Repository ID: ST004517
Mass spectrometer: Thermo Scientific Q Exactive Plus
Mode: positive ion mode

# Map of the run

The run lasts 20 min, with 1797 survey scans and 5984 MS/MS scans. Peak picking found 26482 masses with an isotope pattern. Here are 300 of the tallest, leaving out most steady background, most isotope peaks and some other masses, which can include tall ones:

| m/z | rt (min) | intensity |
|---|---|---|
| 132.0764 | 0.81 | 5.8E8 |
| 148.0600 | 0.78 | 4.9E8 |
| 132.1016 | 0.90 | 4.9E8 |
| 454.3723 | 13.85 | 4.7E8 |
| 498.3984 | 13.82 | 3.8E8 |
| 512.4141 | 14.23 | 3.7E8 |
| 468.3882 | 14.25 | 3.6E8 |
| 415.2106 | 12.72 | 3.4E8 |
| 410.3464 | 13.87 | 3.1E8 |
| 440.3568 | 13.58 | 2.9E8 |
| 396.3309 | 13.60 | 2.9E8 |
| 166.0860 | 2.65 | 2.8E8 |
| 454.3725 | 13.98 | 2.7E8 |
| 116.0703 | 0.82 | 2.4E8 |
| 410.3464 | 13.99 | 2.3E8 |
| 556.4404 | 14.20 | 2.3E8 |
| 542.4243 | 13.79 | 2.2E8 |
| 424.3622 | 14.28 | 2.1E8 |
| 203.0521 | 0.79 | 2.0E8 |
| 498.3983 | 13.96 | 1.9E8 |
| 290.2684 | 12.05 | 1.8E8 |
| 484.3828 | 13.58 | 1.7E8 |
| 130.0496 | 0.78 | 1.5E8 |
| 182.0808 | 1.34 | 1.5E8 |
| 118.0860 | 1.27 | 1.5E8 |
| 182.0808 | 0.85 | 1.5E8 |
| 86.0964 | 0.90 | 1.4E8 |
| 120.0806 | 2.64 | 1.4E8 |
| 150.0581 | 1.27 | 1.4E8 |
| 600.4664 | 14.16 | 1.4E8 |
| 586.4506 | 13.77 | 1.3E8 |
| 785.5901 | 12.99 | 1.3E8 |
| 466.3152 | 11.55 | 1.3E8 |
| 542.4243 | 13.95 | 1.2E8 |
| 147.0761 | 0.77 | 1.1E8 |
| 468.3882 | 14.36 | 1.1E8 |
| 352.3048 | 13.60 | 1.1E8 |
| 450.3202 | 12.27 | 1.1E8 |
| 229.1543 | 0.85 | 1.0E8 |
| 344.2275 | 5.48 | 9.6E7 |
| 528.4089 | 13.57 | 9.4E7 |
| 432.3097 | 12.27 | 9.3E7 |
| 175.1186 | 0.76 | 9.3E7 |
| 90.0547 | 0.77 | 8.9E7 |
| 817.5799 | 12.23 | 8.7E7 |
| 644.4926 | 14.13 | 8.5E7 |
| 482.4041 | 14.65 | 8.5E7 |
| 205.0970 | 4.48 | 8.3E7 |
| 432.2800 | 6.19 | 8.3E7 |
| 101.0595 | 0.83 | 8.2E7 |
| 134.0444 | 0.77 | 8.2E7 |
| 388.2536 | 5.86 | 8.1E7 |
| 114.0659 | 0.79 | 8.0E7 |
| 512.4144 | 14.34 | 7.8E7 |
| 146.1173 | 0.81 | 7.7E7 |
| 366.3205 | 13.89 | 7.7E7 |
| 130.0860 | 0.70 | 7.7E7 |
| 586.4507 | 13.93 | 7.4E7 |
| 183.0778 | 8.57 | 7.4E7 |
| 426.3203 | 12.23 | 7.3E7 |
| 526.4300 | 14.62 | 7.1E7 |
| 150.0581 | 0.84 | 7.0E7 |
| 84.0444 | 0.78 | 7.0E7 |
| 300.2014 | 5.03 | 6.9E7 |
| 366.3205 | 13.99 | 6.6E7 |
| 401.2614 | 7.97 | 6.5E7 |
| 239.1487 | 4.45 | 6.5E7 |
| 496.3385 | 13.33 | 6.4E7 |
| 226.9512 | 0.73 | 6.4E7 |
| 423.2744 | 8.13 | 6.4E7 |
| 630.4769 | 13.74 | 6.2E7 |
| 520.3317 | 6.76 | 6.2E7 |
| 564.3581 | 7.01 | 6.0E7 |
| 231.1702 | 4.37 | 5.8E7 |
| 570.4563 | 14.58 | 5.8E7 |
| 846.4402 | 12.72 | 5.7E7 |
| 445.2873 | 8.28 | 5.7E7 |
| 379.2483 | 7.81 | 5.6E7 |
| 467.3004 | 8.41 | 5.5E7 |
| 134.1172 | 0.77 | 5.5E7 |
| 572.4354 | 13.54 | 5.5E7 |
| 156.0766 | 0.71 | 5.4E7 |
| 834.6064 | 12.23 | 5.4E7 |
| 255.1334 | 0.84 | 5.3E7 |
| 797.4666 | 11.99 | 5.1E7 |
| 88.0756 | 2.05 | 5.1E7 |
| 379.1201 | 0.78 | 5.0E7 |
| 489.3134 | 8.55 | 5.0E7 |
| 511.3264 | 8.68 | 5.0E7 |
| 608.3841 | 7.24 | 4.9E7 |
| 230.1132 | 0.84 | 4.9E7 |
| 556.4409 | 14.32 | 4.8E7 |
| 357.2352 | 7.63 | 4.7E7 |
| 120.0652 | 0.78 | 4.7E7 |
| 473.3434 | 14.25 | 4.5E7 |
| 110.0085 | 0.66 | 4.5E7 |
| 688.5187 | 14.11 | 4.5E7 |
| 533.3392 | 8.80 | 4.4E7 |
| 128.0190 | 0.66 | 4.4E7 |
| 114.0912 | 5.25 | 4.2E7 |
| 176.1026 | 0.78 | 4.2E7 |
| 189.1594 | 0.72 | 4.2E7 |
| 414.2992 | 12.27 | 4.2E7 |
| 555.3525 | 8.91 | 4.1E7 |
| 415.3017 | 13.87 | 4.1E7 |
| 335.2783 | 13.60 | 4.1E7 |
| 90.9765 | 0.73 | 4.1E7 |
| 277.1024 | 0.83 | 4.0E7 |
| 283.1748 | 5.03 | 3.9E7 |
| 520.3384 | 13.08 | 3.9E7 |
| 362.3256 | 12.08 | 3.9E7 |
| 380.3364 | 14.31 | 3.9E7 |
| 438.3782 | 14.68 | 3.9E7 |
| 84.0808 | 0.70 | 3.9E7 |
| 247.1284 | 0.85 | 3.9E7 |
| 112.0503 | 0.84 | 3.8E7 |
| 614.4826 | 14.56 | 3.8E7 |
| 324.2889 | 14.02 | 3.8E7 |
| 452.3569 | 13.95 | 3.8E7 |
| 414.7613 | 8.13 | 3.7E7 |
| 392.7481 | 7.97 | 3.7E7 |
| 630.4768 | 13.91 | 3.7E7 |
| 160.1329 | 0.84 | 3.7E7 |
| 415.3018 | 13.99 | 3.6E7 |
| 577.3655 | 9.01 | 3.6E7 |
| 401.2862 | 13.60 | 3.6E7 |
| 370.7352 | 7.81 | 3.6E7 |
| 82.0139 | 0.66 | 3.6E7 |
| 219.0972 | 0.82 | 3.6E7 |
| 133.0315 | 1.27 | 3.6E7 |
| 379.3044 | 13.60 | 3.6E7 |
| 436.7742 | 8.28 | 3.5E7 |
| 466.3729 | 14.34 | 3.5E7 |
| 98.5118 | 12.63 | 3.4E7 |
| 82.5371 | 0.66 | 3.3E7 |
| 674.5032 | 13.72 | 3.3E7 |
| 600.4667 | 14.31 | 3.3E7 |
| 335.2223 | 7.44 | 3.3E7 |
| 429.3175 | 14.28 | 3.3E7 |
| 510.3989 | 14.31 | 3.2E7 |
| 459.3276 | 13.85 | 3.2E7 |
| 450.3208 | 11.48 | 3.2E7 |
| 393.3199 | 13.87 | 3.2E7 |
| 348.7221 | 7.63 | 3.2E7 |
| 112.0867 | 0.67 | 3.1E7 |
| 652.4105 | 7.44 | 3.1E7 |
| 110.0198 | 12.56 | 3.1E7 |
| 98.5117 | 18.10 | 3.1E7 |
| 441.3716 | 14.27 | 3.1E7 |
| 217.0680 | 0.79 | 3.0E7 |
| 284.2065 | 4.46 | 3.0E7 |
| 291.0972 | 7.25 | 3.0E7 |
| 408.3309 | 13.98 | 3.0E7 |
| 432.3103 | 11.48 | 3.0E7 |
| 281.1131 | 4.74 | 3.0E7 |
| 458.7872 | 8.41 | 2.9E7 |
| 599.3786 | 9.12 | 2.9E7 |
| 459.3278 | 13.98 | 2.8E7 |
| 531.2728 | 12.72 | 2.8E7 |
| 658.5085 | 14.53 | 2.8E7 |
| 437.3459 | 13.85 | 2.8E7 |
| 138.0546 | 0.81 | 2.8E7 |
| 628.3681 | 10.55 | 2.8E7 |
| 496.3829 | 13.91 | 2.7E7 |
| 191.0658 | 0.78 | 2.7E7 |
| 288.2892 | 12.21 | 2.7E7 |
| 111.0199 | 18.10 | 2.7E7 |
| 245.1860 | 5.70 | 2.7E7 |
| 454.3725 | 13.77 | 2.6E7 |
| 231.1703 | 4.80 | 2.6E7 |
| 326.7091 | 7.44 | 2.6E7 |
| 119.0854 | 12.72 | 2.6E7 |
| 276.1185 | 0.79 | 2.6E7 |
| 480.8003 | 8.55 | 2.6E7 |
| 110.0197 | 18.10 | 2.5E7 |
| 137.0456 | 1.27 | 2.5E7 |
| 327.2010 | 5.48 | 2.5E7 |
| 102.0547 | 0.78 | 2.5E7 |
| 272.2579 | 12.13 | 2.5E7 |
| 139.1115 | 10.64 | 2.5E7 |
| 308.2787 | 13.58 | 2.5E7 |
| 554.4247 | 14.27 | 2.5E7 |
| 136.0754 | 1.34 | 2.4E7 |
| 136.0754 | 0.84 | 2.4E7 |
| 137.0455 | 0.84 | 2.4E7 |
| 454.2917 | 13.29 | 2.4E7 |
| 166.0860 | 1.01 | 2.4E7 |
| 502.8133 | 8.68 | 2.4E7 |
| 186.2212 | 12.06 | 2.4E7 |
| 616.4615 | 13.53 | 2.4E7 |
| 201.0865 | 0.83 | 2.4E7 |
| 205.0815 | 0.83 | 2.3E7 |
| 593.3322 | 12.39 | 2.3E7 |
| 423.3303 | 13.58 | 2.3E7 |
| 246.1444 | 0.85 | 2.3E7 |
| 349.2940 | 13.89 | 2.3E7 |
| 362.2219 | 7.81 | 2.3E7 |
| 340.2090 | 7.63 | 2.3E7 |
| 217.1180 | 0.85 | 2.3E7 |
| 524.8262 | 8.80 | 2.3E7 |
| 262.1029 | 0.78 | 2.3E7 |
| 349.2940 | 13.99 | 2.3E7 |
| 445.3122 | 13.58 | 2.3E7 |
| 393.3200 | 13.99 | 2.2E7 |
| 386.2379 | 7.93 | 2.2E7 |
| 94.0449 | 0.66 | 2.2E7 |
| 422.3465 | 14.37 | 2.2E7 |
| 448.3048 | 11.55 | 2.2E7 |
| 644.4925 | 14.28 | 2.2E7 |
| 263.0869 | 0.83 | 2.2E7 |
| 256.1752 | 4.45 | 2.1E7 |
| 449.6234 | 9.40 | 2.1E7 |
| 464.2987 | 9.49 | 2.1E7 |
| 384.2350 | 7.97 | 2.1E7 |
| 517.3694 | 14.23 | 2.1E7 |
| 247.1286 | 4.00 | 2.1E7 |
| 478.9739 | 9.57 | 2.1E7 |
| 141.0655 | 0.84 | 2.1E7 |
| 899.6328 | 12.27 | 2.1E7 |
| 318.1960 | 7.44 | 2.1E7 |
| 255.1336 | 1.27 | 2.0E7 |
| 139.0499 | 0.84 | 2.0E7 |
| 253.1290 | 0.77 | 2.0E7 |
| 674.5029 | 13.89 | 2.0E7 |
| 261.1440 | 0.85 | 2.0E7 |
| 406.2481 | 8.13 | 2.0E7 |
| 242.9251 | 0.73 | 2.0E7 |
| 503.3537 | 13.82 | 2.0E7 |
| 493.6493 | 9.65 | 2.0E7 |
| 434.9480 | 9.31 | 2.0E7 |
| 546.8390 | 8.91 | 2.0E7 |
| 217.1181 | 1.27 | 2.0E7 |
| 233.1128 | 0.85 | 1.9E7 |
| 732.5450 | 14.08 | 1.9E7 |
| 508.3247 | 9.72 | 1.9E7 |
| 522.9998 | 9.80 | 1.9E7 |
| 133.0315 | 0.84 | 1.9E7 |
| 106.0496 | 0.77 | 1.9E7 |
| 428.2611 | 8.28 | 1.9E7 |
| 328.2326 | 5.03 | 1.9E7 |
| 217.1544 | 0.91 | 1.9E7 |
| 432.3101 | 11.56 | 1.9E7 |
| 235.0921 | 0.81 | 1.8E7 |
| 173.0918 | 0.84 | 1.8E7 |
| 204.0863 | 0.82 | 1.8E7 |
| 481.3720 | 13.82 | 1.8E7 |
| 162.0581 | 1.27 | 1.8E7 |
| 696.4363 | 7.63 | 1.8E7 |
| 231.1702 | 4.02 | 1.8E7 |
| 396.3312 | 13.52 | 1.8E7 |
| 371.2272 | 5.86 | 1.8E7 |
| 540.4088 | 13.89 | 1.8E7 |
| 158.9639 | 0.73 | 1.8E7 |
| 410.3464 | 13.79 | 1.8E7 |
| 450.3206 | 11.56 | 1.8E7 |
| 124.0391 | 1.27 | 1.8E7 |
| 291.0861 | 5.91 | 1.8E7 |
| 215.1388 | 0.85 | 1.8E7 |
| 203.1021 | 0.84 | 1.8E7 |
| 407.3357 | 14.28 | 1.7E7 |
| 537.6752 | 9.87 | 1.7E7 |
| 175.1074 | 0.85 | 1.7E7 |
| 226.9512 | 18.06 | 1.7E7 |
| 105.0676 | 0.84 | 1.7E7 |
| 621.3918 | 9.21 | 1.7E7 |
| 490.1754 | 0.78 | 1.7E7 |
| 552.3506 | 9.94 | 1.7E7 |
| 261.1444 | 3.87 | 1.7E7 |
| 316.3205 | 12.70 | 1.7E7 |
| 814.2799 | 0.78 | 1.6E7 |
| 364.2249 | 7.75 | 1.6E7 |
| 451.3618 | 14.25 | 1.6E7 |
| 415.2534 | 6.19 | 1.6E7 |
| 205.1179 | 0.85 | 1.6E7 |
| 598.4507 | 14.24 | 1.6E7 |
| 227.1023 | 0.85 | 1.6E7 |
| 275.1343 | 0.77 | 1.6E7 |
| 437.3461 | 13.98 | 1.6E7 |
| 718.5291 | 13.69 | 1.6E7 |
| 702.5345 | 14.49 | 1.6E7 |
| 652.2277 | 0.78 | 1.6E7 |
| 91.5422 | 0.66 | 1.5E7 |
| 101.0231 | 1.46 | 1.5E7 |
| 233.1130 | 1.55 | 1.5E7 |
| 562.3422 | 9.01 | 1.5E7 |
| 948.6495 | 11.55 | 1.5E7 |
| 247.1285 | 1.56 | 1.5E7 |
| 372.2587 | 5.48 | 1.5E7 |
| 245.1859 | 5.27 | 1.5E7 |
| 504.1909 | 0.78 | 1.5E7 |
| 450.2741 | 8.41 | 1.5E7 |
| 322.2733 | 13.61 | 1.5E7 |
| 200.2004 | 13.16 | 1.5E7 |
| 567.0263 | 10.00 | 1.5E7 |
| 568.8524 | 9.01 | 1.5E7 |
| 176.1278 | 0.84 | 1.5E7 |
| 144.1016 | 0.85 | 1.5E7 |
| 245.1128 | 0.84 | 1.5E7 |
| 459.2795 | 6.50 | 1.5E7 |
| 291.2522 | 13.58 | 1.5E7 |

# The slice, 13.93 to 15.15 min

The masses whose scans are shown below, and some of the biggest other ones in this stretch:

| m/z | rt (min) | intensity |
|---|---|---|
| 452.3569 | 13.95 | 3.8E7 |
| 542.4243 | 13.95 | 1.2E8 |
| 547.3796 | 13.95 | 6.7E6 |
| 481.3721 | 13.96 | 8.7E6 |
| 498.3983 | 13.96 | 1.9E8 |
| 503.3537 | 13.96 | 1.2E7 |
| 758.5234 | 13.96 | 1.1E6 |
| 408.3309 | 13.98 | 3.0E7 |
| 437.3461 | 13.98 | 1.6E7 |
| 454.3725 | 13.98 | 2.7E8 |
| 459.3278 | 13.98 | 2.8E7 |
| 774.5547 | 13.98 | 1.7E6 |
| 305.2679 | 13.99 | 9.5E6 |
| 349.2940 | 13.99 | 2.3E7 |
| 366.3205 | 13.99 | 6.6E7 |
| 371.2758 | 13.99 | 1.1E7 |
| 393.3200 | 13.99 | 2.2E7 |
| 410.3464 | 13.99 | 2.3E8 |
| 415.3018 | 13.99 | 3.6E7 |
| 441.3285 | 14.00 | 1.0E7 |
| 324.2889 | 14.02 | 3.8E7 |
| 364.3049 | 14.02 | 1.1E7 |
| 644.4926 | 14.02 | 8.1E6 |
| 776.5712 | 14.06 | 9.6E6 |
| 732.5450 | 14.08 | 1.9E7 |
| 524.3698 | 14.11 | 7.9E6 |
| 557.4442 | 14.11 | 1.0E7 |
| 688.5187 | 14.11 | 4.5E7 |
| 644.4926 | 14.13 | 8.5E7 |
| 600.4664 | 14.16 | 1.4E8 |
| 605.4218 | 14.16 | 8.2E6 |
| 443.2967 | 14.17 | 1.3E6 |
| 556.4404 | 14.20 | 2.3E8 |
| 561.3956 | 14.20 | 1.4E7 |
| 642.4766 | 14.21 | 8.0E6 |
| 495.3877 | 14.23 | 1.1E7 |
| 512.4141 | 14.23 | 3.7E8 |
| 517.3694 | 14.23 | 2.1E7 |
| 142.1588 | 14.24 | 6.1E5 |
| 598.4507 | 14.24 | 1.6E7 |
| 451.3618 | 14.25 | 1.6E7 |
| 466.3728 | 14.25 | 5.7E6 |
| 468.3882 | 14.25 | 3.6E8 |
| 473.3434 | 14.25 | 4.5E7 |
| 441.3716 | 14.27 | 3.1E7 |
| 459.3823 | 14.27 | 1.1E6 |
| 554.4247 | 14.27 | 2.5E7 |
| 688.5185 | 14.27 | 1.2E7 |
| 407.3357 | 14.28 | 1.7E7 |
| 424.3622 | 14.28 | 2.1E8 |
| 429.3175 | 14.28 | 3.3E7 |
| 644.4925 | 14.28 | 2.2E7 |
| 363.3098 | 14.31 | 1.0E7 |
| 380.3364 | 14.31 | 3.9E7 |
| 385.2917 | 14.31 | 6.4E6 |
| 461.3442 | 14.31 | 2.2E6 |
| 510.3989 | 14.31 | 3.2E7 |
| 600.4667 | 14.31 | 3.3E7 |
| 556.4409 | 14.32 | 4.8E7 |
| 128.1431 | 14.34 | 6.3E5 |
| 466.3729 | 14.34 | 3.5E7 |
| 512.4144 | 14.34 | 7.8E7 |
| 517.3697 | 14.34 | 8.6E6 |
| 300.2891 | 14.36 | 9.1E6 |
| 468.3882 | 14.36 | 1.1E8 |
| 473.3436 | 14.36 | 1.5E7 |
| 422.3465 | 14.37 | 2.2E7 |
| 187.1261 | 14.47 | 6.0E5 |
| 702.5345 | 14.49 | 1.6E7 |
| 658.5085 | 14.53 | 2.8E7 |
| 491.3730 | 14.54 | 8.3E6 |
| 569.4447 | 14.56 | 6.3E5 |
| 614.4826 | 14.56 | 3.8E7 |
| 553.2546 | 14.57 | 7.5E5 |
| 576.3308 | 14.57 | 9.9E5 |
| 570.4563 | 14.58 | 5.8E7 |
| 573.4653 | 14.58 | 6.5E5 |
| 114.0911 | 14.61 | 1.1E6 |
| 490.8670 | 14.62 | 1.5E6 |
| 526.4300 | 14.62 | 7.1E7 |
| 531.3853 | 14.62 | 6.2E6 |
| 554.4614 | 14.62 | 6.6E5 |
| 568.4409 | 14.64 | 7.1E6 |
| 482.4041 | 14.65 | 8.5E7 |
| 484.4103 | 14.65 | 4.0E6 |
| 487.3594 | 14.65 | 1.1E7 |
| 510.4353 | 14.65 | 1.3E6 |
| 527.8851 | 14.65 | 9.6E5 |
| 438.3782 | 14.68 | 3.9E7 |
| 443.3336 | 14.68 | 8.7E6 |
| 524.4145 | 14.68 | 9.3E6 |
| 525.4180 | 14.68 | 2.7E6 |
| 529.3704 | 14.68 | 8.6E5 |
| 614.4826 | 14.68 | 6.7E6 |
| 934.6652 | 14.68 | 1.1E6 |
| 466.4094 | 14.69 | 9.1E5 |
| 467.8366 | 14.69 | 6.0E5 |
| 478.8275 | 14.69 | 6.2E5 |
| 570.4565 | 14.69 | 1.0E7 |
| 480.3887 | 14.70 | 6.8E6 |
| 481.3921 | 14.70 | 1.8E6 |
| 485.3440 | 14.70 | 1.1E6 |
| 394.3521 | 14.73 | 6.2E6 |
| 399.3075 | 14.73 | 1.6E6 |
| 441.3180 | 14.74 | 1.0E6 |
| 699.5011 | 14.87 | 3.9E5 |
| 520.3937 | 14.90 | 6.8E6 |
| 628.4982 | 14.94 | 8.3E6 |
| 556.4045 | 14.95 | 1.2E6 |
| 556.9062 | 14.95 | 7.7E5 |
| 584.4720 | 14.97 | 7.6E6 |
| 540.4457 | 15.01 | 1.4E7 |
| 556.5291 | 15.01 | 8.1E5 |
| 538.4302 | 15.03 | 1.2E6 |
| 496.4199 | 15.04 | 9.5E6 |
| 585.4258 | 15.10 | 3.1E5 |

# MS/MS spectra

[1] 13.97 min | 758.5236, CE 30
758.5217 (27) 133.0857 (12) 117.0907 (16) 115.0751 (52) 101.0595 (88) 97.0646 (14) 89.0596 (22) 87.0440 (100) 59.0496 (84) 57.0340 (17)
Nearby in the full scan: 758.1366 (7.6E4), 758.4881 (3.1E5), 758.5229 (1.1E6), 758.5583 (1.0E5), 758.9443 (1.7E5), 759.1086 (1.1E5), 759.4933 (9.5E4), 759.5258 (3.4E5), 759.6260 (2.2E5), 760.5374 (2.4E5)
Tentative formulas, best first: C37H76NO14+ 0.29. Small ions: 115.0751 C6H11O2+, 101.0595 C5H9O2+, 89.0596 C4H9O2+, 87.0440 C4H7O2+, 59.0496 C3H7O+. Commonly read as 89.0596 (polyethylene glycol unit), though other structures fit.

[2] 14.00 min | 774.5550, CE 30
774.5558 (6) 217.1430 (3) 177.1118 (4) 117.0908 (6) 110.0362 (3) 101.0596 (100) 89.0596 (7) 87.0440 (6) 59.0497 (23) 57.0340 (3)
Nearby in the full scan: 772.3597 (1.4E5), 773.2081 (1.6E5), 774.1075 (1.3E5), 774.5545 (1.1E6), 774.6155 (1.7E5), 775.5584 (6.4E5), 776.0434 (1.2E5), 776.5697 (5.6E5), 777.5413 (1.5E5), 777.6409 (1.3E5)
Small ions: 117.0908 C6H13O2+, 101.0596 C5H9O2+, 89.0596 C4H9O2+, 87.0440 C4H7O2+, 59.0497 C3H7O+.

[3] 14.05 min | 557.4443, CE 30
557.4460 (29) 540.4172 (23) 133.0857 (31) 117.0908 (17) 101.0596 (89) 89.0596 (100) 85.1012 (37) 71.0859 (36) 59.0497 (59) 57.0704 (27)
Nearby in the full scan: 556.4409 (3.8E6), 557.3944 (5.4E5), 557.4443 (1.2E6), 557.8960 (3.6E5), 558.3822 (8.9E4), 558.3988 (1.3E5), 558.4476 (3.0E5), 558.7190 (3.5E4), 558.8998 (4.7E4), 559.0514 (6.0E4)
Tentatively CCCCCCCCCCOCC(C)OCC(C)OCCOCCOCCOCCOCCOCCO or a related isomer (C28H58O9, [M+NH4]+). What was isolated is the M+1 isotope of that ion.

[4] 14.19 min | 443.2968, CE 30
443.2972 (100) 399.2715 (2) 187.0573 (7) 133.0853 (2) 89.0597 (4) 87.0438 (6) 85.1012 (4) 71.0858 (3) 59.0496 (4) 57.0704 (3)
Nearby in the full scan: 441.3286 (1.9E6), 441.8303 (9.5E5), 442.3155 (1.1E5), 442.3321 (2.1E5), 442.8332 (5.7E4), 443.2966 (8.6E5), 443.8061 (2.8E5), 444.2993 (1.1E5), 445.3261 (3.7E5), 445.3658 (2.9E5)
Ion C22H44NaO7+, likely [M+Na]+ of C22H44O7; structure open. Another ion of the same compound would help confirm this.

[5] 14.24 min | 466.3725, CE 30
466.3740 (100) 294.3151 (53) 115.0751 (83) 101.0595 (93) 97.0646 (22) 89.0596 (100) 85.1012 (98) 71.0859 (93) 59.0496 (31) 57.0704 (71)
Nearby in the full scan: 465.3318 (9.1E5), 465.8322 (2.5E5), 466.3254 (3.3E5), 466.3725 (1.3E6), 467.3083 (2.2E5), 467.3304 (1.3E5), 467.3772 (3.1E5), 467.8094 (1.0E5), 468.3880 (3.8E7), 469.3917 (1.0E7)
Ion formula probably C24H52NO7+. This spectrum alone may not be enough to confirm it.

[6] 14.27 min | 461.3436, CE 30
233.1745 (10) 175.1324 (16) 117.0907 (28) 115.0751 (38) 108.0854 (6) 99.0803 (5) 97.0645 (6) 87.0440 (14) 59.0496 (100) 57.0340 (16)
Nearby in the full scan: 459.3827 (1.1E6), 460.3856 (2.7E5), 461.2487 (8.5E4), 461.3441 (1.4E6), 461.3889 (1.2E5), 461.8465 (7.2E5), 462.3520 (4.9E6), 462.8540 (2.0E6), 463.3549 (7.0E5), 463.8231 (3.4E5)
Small ions: 117.0907 C6H13O2+, 115.0751 C6H11O2+, 87.0440 C4H7O2+, 59.0496 C3H7O+, 57.0340 C3H5O+.

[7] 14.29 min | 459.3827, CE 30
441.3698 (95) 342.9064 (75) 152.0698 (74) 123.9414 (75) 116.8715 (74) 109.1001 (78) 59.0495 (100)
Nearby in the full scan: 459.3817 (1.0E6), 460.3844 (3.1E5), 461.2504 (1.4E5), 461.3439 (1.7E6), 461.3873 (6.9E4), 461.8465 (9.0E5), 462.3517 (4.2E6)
Ion formula probably C30H51O3+.

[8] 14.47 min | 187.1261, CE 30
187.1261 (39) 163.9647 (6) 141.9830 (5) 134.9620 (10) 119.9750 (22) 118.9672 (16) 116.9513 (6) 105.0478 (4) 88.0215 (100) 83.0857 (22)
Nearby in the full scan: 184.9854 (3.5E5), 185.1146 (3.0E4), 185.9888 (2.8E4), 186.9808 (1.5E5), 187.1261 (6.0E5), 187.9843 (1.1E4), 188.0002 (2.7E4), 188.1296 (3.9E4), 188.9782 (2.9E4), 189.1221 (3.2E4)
Likely 3-cyclohexyl-1,1-dimethylthiourea, CN(C)C(=S)NC1CCCCC1 (C9H18N2S, [M+H]+).
Possible structures for C9H18N2S [M+H]+ (probability):
- 3-cyclohexyl-1,1-dimethylthiourea, CN(C)C(=S)NC1CCCCC1: 73%
- other: 27%

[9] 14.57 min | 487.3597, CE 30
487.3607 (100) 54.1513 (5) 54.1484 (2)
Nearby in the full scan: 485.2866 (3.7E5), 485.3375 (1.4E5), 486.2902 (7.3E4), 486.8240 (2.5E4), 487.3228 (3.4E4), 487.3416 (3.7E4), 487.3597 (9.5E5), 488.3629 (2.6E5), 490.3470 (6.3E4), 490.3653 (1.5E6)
Ion formula C25H52NaO7+; adduct and structure open. Another ion of the same compound would help confirm this.

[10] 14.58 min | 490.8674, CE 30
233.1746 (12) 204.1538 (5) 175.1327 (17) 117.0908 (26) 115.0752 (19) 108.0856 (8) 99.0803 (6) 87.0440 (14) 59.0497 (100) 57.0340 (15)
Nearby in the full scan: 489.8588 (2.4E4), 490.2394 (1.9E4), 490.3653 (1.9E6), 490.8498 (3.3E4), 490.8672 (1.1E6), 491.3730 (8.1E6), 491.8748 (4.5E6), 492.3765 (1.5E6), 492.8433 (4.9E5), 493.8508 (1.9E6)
Small ions: 117.0908 C6H13O2+, 115.0752 C6H11O2+, 87.0440 C4H7O2+, 59.0497 C3H7O+, 57.0340 C3H5O+. The spectrum may be mixed.

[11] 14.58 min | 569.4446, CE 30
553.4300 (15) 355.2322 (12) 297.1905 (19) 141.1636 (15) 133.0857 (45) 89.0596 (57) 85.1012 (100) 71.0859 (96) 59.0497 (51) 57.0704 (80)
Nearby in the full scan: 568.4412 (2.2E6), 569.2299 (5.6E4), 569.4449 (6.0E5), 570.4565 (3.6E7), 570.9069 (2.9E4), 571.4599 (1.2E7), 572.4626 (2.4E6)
Ion C29H62NO9+, likely [M+NH4]+ of C29H58O9; structure open. What was isolated is the M+1 isotope of that ion.

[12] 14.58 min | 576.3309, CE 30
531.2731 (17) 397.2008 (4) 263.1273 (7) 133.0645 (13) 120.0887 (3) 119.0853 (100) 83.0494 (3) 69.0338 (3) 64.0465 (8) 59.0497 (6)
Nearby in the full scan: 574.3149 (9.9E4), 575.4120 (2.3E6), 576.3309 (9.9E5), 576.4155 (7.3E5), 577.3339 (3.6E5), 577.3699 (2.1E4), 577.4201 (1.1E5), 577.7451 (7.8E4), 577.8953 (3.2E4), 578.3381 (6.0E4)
Tentative formulas, best first: C35H46NO6+ 0.68. Neutral losses: C2H7N to 531.2731. Small ions: 119.0853 C9H11+, 59.0497 C3H7O+.

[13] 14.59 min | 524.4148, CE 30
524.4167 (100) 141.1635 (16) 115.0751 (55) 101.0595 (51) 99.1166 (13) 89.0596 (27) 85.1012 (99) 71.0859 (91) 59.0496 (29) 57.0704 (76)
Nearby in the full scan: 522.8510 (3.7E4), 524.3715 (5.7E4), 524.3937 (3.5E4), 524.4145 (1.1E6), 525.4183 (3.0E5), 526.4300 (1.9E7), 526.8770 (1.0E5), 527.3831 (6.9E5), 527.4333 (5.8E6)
Ion formula probably C27H58NO8+.

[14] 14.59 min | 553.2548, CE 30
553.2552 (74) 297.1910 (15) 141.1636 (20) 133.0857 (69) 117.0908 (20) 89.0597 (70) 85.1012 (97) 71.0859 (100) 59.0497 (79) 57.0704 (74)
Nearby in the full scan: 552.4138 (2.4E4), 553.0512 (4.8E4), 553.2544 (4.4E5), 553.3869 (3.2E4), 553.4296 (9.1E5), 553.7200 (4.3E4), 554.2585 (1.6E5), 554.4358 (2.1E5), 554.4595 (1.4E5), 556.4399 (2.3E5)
Small ions: 89.0597 C4H9O2+, 85.1012 C6H13+, 71.0859 C5H11+, 59.0497 C3H7O+, 57.0704 C4H9+. Commonly read as 89.0597 (polyethylene glycol unit), though other structures fit. The spectrum may be mixed.

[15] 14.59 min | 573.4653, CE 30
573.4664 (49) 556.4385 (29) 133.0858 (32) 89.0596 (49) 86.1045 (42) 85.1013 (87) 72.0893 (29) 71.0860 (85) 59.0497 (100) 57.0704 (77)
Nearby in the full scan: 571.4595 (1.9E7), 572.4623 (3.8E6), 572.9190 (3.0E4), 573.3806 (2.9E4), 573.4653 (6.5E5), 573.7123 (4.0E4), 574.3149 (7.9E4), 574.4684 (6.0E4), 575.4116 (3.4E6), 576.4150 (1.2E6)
Ion formula probably C28H65N2O9+. Another ion of the same compound would help confirm this.

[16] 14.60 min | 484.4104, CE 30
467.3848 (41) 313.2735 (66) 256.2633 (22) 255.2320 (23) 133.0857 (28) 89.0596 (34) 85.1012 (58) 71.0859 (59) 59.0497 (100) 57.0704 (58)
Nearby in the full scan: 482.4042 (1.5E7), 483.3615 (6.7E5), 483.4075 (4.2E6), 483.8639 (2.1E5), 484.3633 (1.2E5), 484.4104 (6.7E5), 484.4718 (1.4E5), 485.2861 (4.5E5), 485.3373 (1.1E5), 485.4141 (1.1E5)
Ion formula probably C25H56NO7+. What was isolated is the M+2 isotope of that ion.

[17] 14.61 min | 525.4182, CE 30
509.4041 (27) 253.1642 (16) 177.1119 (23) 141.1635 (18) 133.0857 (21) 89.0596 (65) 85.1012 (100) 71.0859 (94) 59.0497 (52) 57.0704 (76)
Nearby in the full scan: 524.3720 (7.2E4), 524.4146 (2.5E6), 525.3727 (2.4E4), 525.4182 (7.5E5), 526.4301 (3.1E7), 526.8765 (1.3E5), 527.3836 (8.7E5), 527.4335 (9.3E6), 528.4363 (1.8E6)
Small ions: 89.0596 C4H9O2+, 85.1012 C6H13+, 71.0859 C5H11+, 59.0497 C3H7O+, 57.0704 C4H9+. Commonly read as 89.0596 (polyethylene glycol unit), though other structures fit.

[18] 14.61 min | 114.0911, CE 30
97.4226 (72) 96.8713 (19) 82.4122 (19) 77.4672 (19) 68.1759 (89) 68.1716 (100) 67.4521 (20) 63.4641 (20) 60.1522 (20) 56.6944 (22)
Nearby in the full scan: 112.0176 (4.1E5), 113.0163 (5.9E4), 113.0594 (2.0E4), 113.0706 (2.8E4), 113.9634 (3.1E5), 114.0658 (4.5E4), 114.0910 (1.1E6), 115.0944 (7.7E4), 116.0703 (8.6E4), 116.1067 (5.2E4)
Ion formula probably C6H12NO+. This scan alone may not settle the call. Much of the strong signal is not assigned to this ion.

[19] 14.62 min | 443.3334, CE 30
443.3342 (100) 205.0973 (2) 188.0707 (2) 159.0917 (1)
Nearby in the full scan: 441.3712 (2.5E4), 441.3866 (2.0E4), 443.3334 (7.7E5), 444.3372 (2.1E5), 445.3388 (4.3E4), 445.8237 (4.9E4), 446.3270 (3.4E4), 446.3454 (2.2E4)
Ion formula C23H48NaO6+; adduct and structure open. Another ion of the same compound would help confirm this.

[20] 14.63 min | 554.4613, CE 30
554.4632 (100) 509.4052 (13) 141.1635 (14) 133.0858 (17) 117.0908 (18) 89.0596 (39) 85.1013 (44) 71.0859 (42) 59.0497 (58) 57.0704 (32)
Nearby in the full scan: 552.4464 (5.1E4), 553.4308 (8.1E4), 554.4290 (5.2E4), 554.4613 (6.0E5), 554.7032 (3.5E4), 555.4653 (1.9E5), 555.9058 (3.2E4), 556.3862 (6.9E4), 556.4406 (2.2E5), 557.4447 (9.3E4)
Ion C29H64NO8+, likely [M+NH4]+ of C29H60O8; structure open.
Possible structures for C29H60O8 [M+NH4]+ (probability):
- CCCCCCCCCCCCOCC(C)OCC(C)OCC(C)OCCOCCOCCOCCO: 10%
- CCCCCCCCCCOCC(C)OCC(C)OCC(C)OCC(C)OCC(C)OCCOCCO (in silico): 4%
- CCCCCCCCCCOCC(C)OCC(C)OCC(C)OCCOCCOCCOCCOCC (in silico): 3%
- other: 83%

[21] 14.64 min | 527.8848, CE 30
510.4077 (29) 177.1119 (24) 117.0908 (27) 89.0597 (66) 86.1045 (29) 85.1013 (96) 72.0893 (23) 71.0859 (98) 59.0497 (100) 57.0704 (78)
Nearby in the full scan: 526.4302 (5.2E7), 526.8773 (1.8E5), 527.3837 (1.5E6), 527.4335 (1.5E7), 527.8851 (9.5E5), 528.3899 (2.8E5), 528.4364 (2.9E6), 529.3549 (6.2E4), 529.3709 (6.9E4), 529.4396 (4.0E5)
Small ions: 89.0597 C4H9O2+, 85.1013 C6H13+, 71.0859 C5H11+, 59.0497 C3H7O+, 57.0704 C4H9+. Commonly read as 89.0597 (polyethylene glycol unit), though other structures fit. The spectrum may be mixed.

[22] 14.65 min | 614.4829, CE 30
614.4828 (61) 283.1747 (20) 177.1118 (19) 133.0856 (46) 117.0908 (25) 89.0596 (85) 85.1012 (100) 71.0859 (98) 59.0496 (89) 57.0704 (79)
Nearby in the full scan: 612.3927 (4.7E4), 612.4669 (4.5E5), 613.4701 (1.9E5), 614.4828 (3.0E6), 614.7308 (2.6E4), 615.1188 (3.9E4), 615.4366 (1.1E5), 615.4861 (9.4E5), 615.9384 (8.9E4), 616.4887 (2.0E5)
Tentatively CCCCCCCCCCOCC(C)OCC(C)OCC(C)OCCOCCOCCOCCOCCOCCO or a related isomer (C31H64O10, [M+NH4]+).

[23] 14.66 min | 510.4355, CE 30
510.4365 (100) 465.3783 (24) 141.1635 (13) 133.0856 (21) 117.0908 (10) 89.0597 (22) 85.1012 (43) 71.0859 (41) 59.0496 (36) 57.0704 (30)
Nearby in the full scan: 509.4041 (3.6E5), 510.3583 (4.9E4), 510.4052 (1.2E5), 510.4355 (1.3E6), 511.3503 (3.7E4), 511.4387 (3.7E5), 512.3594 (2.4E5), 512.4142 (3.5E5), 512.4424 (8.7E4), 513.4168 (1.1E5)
Tentatively CCCCCCCCCCCCOCC(C)OCC(C)OCC(C)OCCOCCOCCO or a related isomer (C27H56O7, [M+NH4]+).
Possible structures for C27H56O7 [M+NH4]+ (probability):
- CCCCCCCCCCCCOCC(C)OCC(C)OCC(C)OCCOCCOCCO: 11%
- other: 89%

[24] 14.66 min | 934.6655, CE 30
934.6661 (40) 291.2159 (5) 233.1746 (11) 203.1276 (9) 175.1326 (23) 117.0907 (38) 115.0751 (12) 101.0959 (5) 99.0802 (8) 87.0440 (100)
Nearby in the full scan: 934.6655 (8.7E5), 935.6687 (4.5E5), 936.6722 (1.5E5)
Small ions: 117.0907 C6H13O2+, 115.0751 C6H11O2+, 99.0802 C6H11O+, 87.0440 C4H7O2+.

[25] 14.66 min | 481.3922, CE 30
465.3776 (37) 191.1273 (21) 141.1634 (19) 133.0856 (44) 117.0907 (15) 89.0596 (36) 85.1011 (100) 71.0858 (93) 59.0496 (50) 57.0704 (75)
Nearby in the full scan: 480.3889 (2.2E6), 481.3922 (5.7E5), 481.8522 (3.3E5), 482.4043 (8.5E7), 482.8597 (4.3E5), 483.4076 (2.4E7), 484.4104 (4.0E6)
Ion formula probably C25H54NO7+. What was isolated is the M+1 isotope of that ion.

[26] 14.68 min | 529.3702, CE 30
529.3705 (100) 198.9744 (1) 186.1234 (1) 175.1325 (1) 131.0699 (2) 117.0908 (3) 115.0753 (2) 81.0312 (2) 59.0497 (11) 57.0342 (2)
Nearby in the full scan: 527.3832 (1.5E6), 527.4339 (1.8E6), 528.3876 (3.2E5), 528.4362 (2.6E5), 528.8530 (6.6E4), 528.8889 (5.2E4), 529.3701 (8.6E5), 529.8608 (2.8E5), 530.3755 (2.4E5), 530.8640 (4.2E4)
Tentative formulas, best first: C27H54NaO8+ 0.21. Small ions: 117.0908 C6H13O2+, 115.0753 C6H11O2+, 59.0497 C3H7O+.

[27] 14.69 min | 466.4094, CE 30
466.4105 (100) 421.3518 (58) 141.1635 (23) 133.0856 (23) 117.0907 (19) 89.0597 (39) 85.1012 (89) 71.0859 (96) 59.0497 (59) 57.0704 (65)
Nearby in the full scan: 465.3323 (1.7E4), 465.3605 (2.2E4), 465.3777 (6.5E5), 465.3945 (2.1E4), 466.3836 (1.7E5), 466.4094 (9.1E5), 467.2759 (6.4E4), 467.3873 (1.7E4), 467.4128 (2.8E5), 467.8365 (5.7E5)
Ion formula probably C25H56NO6+.
Possible structures for C25H52O6 [M+NH4]+ (probability):
- CCCCCCCCCCOCC(C)OCC(C)OCC(C)OCC(C)OCC(C)O (in silico): 12%
- CCCCCCCCCCCCOCC(C)OCC(C)OCC(C)OCCOCCO: 6%
- CCCCCCCCCCOC(C)COC(C)COC(C)COC(C)COC(C)CO: 4%
- other: 78%

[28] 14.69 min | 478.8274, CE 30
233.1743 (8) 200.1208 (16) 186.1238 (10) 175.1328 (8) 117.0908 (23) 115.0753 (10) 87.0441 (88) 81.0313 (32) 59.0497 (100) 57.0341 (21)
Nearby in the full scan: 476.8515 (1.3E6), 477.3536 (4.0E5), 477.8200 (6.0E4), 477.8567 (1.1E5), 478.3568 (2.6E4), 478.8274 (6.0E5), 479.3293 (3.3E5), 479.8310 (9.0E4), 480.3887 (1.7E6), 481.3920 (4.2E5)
Small ions: 117.0908 C6H13O2+, 115.0753 C6H11O2+, 87.0441 C4H7O2+, 59.0497 C3H7O+, 57.0341 C3H5O+.

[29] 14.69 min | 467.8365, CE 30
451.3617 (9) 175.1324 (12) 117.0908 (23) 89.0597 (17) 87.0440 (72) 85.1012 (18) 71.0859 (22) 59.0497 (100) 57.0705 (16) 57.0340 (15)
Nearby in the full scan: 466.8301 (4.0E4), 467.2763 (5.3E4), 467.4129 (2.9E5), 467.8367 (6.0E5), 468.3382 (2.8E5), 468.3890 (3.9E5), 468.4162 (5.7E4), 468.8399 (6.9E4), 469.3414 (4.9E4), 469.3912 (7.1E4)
Small ions: 117.0908 C6H13O2+, 87.0440 C4H7O2+, 85.1012 C6H13+, 71.0859 C5H11+, 59.0497 C3H7O+. The spectrum may be mixed.

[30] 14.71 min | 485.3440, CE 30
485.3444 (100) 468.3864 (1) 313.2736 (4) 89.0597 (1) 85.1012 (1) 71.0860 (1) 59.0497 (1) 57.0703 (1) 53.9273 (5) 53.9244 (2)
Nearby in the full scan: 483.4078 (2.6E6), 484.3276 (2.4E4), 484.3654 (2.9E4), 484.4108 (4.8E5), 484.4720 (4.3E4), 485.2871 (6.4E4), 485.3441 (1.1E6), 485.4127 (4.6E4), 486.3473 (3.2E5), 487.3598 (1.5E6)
Ion formula probably C25H50NaO7+. Another ion of the same compound would help confirm this.

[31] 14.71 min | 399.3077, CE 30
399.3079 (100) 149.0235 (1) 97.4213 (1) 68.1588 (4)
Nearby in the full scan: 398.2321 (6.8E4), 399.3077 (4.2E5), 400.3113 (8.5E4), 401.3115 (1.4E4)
Ion formula C21H44NaO5+; adduct and structure open. Another ion of the same compound would help confirm this.

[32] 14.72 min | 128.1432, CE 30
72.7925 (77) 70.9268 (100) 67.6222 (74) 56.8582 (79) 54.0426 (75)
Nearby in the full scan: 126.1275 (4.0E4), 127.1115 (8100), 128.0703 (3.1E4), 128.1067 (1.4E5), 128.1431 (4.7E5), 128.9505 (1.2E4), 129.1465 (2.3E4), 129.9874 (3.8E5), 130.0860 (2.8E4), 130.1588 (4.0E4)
Ion formula probably C8H18N+. This scan alone may not settle the call. Much of the strong signal is not assigned to this ion.

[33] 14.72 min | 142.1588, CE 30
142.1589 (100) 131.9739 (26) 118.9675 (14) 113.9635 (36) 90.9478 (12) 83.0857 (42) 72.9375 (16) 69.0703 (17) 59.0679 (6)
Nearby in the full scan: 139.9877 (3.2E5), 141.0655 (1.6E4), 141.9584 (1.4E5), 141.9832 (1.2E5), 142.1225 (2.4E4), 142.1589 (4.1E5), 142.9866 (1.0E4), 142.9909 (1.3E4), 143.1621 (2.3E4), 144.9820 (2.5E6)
Ion formula C9H20N+; adduct and structure open.

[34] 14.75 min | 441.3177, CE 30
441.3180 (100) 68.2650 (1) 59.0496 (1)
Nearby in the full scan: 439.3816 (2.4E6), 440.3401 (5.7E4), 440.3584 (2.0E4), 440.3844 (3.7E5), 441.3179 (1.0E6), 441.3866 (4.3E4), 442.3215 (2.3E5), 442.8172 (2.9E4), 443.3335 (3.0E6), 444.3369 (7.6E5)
Ion formula probably C23H46NaO6+. Another ion of the same compound would help confirm this.

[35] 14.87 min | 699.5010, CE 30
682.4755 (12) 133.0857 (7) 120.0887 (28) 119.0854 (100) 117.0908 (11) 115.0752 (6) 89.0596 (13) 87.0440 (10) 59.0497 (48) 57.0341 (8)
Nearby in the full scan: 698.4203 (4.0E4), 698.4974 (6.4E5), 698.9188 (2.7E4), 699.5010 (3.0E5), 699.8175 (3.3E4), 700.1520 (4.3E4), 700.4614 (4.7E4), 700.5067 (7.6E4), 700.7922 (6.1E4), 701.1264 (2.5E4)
Ion formula probably C42H68NO7+. What was isolated is the M+1 isotope of that ion.

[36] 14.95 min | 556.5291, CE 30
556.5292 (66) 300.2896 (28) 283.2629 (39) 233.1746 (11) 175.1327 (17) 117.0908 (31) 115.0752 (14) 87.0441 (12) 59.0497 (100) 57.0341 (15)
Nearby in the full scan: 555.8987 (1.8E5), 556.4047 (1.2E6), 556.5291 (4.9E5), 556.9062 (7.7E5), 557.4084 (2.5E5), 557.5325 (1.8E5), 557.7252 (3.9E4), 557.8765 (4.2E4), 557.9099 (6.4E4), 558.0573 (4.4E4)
Ion formula probably C34H70NO4+. The spectrum may be mixed.
Possible structures for C34H69NO4 [M+H]+ (probability):
- CCCCCCCCCCCCCCCC(=O)OCCN(CCCCCCCCCCCC)CCOCCO (in silico): 11%
- other: 89%

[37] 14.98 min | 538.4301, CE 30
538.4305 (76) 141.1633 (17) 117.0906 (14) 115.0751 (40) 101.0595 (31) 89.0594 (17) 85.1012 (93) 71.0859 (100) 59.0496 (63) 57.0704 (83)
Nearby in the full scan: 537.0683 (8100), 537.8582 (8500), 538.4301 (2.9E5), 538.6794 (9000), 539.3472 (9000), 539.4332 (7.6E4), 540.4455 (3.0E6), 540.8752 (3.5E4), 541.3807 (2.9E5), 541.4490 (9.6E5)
Ion C28H60NO8+, likely [M+NH4]+ of C28H56O8; structure open.

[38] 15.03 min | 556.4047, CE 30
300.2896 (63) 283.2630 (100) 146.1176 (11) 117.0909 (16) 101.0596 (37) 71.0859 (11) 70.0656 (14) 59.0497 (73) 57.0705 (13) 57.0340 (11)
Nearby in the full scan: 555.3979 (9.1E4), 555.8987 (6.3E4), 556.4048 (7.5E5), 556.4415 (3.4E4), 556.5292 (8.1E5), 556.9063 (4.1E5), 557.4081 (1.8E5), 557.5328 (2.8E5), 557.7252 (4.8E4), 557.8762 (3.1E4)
Ion formula probably C27H58NO10+. The spectrum may be mixed.

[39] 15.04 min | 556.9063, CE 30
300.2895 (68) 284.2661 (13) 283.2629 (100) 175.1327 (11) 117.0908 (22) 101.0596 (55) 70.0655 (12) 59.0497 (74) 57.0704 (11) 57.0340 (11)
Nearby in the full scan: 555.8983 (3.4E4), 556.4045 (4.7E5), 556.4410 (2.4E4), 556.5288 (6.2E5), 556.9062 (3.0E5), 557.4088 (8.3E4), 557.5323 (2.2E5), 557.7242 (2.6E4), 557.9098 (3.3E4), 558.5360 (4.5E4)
Small ions: 117.0908 C6H13O2+, 101.0596 C5H9O2+, 70.0655 C4H8N+, 59.0497 C3H7O+, 57.0704 C4H9+. The spectrum may be mixed.

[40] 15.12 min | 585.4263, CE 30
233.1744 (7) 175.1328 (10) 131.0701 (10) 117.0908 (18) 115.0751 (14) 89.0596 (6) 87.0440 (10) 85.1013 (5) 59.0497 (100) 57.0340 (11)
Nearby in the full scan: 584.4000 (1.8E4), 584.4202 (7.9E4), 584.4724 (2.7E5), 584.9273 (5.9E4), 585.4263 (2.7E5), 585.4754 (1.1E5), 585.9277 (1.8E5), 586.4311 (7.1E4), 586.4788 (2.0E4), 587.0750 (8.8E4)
Tentative formulas, best first: C33H62O6P+ 0.52; C35H57N2O5+ 0.10. Top candidate: [M+H]+ of C33H61O6P. Small ions: 131.0701 C6H11O3+, 117.0908 C6H13O2+, 115.0751 C6H11O2+, 59.0497 C3H7O+, 57.0340 C3H5O+. The spectrum may be mixed.

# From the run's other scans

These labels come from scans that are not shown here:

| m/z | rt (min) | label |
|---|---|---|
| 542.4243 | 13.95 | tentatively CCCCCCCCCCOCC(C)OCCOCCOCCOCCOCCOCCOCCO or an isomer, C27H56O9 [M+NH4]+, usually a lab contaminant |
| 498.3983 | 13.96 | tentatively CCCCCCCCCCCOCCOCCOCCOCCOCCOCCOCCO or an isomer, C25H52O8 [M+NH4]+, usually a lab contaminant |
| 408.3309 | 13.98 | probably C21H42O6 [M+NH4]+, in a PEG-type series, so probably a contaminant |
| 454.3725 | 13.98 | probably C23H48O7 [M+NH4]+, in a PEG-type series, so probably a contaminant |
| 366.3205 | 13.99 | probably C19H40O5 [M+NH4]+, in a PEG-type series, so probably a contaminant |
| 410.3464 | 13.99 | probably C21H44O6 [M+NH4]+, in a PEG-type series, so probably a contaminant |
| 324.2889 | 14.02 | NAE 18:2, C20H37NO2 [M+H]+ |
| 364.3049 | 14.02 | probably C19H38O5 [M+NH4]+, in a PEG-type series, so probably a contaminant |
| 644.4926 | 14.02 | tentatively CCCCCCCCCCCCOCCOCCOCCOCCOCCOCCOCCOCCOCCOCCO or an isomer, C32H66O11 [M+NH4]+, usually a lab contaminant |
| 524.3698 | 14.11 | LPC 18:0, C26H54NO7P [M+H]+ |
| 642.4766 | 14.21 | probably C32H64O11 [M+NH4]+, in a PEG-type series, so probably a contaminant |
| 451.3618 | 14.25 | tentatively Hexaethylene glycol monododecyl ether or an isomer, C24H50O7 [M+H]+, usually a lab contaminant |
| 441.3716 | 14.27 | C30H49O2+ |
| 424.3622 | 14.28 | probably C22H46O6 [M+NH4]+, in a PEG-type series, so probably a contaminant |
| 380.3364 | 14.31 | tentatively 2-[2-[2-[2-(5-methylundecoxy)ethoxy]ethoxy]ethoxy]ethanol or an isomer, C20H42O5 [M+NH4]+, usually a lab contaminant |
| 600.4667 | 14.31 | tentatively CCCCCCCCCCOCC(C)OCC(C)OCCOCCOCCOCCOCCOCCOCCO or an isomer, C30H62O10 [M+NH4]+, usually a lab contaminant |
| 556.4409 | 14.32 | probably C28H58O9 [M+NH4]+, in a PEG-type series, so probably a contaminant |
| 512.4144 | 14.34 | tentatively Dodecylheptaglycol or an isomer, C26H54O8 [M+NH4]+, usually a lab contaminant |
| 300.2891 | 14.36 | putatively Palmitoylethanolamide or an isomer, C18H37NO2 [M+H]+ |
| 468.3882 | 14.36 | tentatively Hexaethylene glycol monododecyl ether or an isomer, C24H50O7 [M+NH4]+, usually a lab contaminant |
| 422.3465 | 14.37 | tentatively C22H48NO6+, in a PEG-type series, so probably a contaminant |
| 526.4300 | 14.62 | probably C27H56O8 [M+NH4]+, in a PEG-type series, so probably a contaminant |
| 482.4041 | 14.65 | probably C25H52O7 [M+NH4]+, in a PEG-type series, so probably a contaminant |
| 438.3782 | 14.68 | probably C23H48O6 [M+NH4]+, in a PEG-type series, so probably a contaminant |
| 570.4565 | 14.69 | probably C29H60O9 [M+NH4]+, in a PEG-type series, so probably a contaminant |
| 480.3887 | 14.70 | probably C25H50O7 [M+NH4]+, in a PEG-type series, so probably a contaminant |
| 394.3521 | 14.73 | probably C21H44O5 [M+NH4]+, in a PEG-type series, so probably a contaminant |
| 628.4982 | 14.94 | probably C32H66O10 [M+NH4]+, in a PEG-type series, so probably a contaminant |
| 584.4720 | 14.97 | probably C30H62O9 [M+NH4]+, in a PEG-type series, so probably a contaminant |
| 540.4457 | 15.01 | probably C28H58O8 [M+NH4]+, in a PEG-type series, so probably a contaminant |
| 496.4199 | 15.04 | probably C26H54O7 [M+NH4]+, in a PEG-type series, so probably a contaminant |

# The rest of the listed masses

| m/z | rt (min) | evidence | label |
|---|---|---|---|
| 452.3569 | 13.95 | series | probably an ethoxylated polymer, one of a series with steps of C2H4O |
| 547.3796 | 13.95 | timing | probably [M+Na]+ of the molecule that gives 542.4243 (tentatively CCCCCCCCCCOCC(C)OCCOCCOCCOCCOCCOCCOCCO or an isomer), usually a lab contaminant |
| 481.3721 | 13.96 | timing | probably [M+H]+ of the molecule that gives 498.3983 (tentatively CCCCCCCCCCCOCCOCCOCCOCCOCCOCCOCCO or an isomer), usually a lab contaminant |
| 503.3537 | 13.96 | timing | probably [M+Na]+ of the molecule that gives 498.3983 (tentatively CCCCCCCCCCCOCCOCCOCCOCCOCCOCCOCCO or an isomer), usually a lab contaminant |
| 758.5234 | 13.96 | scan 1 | unlabelled |
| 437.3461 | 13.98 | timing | probably [M+H]+ of the molecule that gives 454.3725 (C23H48O7), in a PEG-type series, so probably a contaminant |
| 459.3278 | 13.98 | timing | probably [M+Na]+ of the molecule that gives 454.3725 (C23H48O7), in a PEG-type series, so probably a contaminant |
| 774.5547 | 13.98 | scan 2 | unlabelled |
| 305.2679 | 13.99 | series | probably an ethoxylated polymer, one of a series with steps of C2H4O |
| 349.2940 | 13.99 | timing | probably [M+H]+ of the molecule that gives 366.3205 (C19H40O5), in a PEG-type series, so probably a contaminant |
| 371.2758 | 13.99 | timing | probably [M+Na]+ of the molecule that gives 366.3205 (C19H40O5), in a PEG-type series, so probably a contaminant |
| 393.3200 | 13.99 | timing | probably [M+H]+ of the molecule that gives 410.3464 (C21H44O6), in a PEG-type series, so probably a contaminant |
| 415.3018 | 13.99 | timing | probably [M+Na]+ of the molecule that gives 410.3464 (C21H44O6), in a PEG-type series, so probably a contaminant |
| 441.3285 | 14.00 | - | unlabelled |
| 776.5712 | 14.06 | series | probably an ethoxylated polymer, one of a series with steps of C2H4O |
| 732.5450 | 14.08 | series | probably an ethoxylated polymer, one of a series with steps of C2H4O |
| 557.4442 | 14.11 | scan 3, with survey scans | probably an isotope peak of 556.4407 |
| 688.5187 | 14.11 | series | probably an ethoxylated polymer, one of a series with steps of C2H4O |
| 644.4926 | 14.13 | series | probably an ethoxylated polymer, one of a series with steps of C2H4O |
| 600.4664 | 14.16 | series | probably an ethoxylated polymer, one of a series with steps of C2H4O |
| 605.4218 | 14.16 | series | probably an ethoxylated polymer, one of a series with steps of C2H4O |
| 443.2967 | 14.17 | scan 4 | probably C22H44O7 [M+Na]+ |
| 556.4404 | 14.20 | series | probably an ethoxylated polymer, one of a series with steps of C2H4O |
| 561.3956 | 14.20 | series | probably an ethoxylated polymer, one of a series with steps of C2H4O |
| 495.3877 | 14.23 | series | probably an ethoxylated polymer, one of a series with steps of C2H4O |
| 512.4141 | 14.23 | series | probably an ethoxylated polymer, one of a series with steps of C2H4O |
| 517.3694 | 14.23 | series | probably an ethoxylated polymer, one of a series with steps of C2H4O |
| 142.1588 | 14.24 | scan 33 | probably C9H20N+ |
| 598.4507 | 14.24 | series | probably an ethoxylated polymer, one of a series with steps of C2H4O |
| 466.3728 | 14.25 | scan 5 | tentatively C24H52NO7+, in a PEG-type series, so probably a contaminant |
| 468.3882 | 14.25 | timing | probably [M+NH4]+ of the molecule that gives 451.3618 (tentatively Hexaethylene glycol monododecyl ether or an isomer), usually a lab contaminant |
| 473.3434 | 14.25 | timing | probably [M+Na]+ of the molecule that gives 451.3618 (tentatively Hexaethylene glycol monododecyl ether or an isomer), usually a lab contaminant |
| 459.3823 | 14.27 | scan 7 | tentatively C30H51O3+ |
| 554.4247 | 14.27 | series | probably an ethoxylated polymer, one of a series with steps of C2H4O |
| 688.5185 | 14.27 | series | probably an ethoxylated polymer, one of a series with steps of C2H4O |
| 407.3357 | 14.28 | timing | probably [M+H]+ of the molecule that gives 424.3622 (C22H46O6), in a PEG-type series, so probably a contaminant |
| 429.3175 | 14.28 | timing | probably [M+Na]+ of the molecule that gives 424.3622 (C22H46O6), in a PEG-type series, so probably a contaminant |
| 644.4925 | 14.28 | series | probably an ethoxylated polymer, one of a series with steps of C2H4O |
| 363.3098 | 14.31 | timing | probably [M+H]+ of the molecule that gives 380.3364 (C20H42O5), usually a lab contaminant |
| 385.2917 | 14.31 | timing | probably [M+Na]+ of the molecule that gives 380.3364 (C20H42O5), usually a lab contaminant |
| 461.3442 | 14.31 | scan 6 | unlabelled |
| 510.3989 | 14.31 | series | probably an ethoxylated polymer, one of a series with steps of C2H4O |
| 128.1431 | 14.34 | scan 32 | tentatively C8H18N+ (the spectrum may be mixed) |
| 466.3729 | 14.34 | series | probably an ethoxylated polymer, one of a series with steps of C2H4O |
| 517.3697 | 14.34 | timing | probably [M+Na]+ of the molecule that gives 512.4144 (tentatively Dodecylheptaglycol or an isomer), usually a lab contaminant |
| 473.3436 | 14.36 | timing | probably [M+Na]+ of the molecule that gives 468.3882 (tentatively Hexaethylene glycol monododecyl ether or an isomer), usually a lab contaminant |
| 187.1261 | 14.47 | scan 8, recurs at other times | likely 3-cyclohexyl-1,1-dimethylthiourea, C9H18N2S [M+H]+ (perhaps background, or a peak's tail) |
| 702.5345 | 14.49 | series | probably an ethoxylated polymer, one of a series with steps of C2H4O |
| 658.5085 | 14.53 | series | probably an ethoxylated polymer, one of a series with steps of C2H4O |
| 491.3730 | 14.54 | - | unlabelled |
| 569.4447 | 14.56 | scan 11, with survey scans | probably an isotope peak of 568.4410 |
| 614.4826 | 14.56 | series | probably an ethoxylated polymer, one of a series with steps of C2H4O |
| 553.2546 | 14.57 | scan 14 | unlabelled |
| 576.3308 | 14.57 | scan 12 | unlabelled |
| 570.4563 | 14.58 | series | probably an ethoxylated polymer, one of a series with steps of C2H4O |
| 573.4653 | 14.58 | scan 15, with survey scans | probably an isotope peak of 570.4563, and not the ion that its scan alone suggests |
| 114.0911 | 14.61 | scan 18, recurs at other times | tentatively C6H12NO+ (the spectrum may be mixed) (perhaps background, or a peak's tail) |
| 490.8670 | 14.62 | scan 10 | unlabelled |
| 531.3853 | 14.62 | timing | probably [M+Na]+ of the molecule that gives 526.4300 (C27H56O8), in a PEG-type series, so probably a contaminant |
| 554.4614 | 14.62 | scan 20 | probably C29H60O8 [M+NH4]+ |
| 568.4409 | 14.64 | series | probably an ethoxylated polymer, one of a series with steps of C2H4O |
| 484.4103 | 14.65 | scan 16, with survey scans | probably an isotope peak of 482.4041 |
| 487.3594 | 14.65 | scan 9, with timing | probably [M+Na]+ of the molecule that gives 482.4041 (C25H52O7), in a PEG-type series, so probably a contaminant |
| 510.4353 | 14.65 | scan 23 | tentatively CCCCCCCCCCCCOCC(C)OCC(C)OCC(C)OCCOCCOCCO or an isomer, C27H56O7 [M+NH4]+, usually a lab contaminant |
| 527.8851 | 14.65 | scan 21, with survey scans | probably an isotope peak of 527.3834 |
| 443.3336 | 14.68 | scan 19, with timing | probably [M+Na]+ of the molecule that gives 438.3782 (C23H48O6), in a PEG-type series, so probably a contaminant |
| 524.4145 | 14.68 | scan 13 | tentatively C27H58NO8+, in a PEG-type series, so probably a contaminant |
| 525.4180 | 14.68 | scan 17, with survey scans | probably an isotope peak of 524.4145 |
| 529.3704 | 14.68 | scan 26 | unlabelled |
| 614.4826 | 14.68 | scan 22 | tentatively CCCCCCCCCCOCC(C)OCC(C)OCC(C)OCCOCCOCCOCCOCCOCCO or an isomer, C31H64O10 [M+NH4]+, usually a lab contaminant |
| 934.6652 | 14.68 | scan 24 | unlabelled |
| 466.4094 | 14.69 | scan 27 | tentatively C25H56NO6+ |
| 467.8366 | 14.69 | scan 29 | unlabelled |
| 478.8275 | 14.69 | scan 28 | unlabelled |
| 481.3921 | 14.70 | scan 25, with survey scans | probably an isotope peak of 480.3887 |
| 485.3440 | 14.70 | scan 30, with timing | probably [M+Na]+ of the molecule that gives 480.3887 (C25H50O7), in a PEG-type series, so probably a contaminant |
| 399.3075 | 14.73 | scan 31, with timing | probably [M+Na]+ of the molecule that gives 394.3521 (C21H44O5), in a PEG-type series, so probably a contaminant |
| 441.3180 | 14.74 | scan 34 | tentatively C23H46NaO6+ |
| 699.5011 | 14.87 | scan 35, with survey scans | probably an isotope peak of 698.4976 |
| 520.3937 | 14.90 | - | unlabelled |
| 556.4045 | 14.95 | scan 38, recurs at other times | tentatively C27H58NO10+ (the spectrum may be mixed) (perhaps background, or a peak's tail) |
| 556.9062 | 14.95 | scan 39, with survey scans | probably an isotope peak of 556.4045 |
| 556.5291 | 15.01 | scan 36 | tentatively C34H70NO4+ (the spectrum may be mixed) |
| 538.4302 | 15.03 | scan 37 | probably C28H56O8 [M+NH4]+ |
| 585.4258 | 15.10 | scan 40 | unlabelled |

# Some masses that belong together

- At 13.95 min, 2 masses probably come from one molecule, tentatively CCCCCCCCCCOCC(C)OCCOCCOCCOCCOCCOCCOCCO or an isomer (C27H56O9), usually a lab contaminant: 542.4243 [M+NH4]+ and 547.3796 [M+Na]+.
- At 13.96 min, 3 masses probably come from one molecule, tentatively CCCCCCCCCCCOCCOCCOCCOCCOCCOCCOCCO or an isomer (C25H52O8), usually a lab contaminant: 498.3983 [M+NH4]+, 481.3721 [M+H]+ and 503.3537 [M+Na]+.
- At 13.98 min, 3 masses probably come from one molecule, C23H48O7, in a PEG-type series, so probably a contaminant: 454.3725 [M+NH4]+, 437.3461 [M+H]+ and 459.3278 [M+Na]+.
- At 13.99 min, 3 masses probably come from one molecule, C21H44O6, in a PEG-type series, so probably a contaminant: 410.3464 [M+NH4]+, 393.3200 [M+H]+ and 415.3018 [M+Na]+.
- At 13.99 min, 3 masses probably come from one molecule, C19H40O5, in a PEG-type series, so probably a contaminant: 366.3205 [M+NH4]+, 349.2940 [M+H]+ and 371.2758 [M+Na]+.
- At 14.25 min, 3 masses probably come from one molecule, tentatively Hexaethylene glycol monododecyl ether or an isomer (C24H50O7), usually a lab contaminant: 451.3618 [M+H]+, 473.3434 [M+Na]+ and 468.3882 [M+NH4]+.
- At 14.28 min, 3 masses probably come from one molecule, C22H46O6, in a PEG-type series, so probably a contaminant: 424.3622 [M+NH4]+, 407.3357 [M+H]+ and 429.3175 [M+Na]+.
- At 14.31 min, 3 masses probably come from one molecule, tentatively 2-[2-[2-[2-(5-methylundecoxy)ethoxy]ethoxy]ethoxy]ethanol or an isomer (C20H42O5), usually a lab contaminant: 380.3364 [M+NH4]+, 363.3098 [M+H]+ and 385.2917 [M+Na]+.
- At 14.34 min, 2 masses probably come from one molecule, tentatively Dodecylheptaglycol or an isomer (C26H54O8), usually a lab contaminant: 512.4144 [M+NH4]+ and 517.3697 [M+Na]+.
- At 14.36 min, 2 masses probably come from one molecule, tentatively Hexaethylene glycol monododecyl ether or an isomer (C24H50O7), usually a lab contaminant: 468.3882 [M+NH4]+ and 473.3436 [M+Na]+.
- At 14.62 min, 2 masses probably come from one molecule, C27H56O8, in a PEG-type series, so probably a contaminant: 526.4300 [M+NH4]+ and 531.3853 [M+Na]+.
- At 14.65 min, 2 masses probably come from one molecule, C25H52O7, in a PEG-type series, so probably a contaminant: 482.4041 [M+NH4]+ and 487.3594 [M+Na]+.
- At 14.68 min, 2 masses probably come from one molecule, C23H48O6, in a PEG-type series, so probably a contaminant: 438.3782 [M+NH4]+ and 443.3336 [M+Na]+.
- At 14.70 min, 2 masses probably come from one molecule, C25H50O7, in a PEG-type series, so probably a contaminant: 480.3887 [M+NH4]+ and 485.3440 [M+Na]+.
- At 14.73 min, 2 masses probably come from one molecule, C21H44O5, in a PEG-type series, so probably a contaminant: 394.3521 [M+NH4]+ and 399.3075 [M+Na]+.